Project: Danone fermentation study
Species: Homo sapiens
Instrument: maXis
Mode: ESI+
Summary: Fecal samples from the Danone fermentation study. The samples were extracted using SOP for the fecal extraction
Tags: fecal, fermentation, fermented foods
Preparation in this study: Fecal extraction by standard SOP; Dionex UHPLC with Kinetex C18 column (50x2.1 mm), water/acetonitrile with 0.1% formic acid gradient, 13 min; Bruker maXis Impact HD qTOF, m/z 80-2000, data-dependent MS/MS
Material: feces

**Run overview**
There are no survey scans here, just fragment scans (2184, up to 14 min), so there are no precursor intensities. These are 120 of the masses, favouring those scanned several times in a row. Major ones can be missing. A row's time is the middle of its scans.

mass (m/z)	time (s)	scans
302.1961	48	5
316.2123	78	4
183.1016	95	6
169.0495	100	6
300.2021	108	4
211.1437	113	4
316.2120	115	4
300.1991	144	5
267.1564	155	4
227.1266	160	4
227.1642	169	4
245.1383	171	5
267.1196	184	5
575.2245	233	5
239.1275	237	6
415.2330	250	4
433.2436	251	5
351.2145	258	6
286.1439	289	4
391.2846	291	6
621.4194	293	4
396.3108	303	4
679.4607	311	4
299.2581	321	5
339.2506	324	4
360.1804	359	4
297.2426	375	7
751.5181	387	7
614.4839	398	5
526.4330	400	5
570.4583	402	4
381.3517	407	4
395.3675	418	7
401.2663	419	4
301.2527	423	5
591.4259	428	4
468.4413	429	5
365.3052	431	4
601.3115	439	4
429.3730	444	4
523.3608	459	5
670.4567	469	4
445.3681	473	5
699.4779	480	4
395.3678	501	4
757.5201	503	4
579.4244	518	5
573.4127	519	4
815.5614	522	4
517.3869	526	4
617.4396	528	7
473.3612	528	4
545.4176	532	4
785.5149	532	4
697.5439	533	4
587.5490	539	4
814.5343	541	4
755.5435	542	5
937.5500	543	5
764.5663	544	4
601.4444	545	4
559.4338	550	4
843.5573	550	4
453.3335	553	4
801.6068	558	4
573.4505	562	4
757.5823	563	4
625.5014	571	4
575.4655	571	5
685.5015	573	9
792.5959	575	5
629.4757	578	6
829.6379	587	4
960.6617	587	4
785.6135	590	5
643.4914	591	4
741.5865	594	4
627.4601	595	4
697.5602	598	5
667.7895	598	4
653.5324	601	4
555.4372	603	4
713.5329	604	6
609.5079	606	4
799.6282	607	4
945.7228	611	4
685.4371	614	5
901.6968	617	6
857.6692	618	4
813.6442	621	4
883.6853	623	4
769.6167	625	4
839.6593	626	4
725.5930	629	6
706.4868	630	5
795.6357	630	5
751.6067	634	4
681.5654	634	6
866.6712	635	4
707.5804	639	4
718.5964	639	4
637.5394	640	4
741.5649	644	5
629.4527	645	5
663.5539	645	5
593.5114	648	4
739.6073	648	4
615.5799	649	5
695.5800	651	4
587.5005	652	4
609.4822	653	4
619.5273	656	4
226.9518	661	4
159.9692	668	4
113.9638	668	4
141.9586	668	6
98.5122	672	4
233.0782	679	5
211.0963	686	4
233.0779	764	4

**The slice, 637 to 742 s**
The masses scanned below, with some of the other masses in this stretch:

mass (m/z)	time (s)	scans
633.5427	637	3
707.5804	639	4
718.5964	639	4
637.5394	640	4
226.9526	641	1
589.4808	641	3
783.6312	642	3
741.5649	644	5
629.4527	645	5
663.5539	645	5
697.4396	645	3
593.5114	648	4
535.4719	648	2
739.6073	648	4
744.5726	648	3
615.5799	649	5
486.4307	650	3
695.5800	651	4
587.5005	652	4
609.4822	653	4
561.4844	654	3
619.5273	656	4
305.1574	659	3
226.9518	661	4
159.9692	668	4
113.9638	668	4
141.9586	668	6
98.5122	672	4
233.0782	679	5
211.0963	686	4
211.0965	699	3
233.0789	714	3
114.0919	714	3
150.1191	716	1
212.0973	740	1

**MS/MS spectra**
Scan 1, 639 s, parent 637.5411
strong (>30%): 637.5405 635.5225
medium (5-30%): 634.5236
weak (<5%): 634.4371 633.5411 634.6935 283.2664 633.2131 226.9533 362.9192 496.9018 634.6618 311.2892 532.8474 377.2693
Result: Likely inorganic or metal-containing ion. A better scan would help confirm this.

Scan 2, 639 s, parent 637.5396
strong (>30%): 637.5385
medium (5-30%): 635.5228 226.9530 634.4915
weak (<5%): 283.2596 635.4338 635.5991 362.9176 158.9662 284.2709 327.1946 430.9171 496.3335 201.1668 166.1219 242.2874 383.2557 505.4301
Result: Likely inorganic or metal-containing ion. A better scan would help confirm this.

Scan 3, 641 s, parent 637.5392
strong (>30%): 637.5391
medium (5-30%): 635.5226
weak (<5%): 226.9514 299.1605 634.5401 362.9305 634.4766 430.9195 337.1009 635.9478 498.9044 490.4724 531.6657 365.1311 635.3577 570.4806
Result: Likely inorganic or metal-containing ion. A better scan would help confirm this.

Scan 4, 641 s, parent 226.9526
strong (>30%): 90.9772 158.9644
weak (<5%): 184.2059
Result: Likely salt cluster ion.

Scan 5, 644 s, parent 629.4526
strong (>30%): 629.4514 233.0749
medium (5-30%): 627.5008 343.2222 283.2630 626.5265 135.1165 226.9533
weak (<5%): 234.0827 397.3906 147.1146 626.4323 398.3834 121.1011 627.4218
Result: Tentative composition C37H61N2O6+. A better scan would help confirm this.

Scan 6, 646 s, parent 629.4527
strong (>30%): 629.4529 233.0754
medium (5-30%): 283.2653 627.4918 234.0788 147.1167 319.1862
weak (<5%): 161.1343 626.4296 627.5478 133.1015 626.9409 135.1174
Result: Tentative composition C37H61N2O6+. A better scan would help confirm this.

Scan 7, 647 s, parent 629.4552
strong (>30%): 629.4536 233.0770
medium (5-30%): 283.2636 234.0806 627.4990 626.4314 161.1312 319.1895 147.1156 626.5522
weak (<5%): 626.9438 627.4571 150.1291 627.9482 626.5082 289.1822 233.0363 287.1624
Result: Tentative composition C37H61N2O6+. A better scan would help confirm this.
Annotated peaks:
m/z 233.0770 C8H13N2O6+
m/z 283.2636 C18H35O2+
m/z 629.4536 C37H61N2O6+ precursor

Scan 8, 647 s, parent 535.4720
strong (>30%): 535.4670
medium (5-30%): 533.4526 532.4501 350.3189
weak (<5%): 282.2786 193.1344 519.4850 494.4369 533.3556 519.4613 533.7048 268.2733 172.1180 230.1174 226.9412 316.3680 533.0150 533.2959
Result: No confident match or formula.

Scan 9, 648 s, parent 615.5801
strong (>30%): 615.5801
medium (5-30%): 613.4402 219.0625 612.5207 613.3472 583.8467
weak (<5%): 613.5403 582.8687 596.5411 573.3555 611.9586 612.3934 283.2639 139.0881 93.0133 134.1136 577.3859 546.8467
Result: Tentative composition C38H76N2NaO2+. This ion alone may not settle the call.

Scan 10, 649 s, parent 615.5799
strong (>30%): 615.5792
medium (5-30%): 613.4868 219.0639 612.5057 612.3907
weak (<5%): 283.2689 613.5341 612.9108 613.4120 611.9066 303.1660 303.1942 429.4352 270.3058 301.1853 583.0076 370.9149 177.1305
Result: Tentative composition C38H76N2NaO2+. This ion alone may not settle the call.

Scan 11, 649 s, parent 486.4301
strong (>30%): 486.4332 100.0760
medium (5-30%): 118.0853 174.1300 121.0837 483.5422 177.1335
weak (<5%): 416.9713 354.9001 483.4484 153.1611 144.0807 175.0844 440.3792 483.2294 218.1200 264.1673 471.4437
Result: Tentative composition C32H56NO2+.
Annotated peaks:
m/z 100.0760 C5H10NO+
m/z 144.0807 C10H10N+
m/z 486.4332 C32H56NO2+ precursor

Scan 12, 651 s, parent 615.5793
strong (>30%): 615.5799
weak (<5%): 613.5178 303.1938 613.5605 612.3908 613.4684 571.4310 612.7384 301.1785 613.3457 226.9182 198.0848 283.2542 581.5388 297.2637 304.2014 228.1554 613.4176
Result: Tentative composition C38H76N2NaO2+. This ion alone may not settle the call.

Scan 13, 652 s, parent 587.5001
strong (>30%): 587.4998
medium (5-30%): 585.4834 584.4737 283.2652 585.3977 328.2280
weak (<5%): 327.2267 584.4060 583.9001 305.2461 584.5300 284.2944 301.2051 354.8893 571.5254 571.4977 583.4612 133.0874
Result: Ion formula C36H68NaO4+; adduct and structure open. This ion alone may not settle the call.

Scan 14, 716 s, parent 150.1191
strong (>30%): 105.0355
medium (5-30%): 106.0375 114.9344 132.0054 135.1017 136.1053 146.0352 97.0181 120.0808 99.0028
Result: Not annotated.

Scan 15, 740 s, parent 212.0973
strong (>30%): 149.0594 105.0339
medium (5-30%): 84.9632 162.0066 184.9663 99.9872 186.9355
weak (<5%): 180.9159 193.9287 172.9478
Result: Tentative composition C9H16NaO4+. What was isolated is the M+1 isotope of that ion.

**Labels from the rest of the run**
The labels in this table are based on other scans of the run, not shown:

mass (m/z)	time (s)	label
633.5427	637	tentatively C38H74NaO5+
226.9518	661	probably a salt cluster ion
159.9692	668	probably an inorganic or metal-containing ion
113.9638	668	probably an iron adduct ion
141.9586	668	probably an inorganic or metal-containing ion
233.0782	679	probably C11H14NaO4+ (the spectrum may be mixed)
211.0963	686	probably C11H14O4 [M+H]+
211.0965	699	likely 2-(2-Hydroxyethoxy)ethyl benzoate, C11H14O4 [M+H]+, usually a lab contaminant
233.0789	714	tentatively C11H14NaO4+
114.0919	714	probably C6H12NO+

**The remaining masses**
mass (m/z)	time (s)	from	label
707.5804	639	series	probably a PEG-type polymer or detergent, one of a series 44.026 Da apart in neutral mass
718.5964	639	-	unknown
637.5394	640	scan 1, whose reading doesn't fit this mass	probably a PEG-type polymer or detergent, one of a series 44.026 Da apart in neutral mass
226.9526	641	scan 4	probably a salt cluster ion
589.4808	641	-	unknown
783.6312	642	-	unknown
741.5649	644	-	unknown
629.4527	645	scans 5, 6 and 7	tentatively C37H61N2O6+
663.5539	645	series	probably a PEG-type polymer or detergent, one of a series 44.026 Da apart in neutral mass
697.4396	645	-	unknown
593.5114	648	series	probably a PEG-type polymer or detergent, one of a series 44.026 Da apart in neutral mass
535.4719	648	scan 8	unknown
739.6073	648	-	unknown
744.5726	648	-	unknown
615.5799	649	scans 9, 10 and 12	tentatively C38H76N2NaO2+
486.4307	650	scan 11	tentatively C32H56NO2+
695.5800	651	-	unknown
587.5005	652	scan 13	probably C36H68NaO4+
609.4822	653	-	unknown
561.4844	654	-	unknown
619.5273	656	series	probably a PEG-type polymer or detergent, one of a series 44.026 Da apart in neutral mass
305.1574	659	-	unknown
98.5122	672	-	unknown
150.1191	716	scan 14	unknown
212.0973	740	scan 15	perhaps an isotope peak of C9H16NaO4+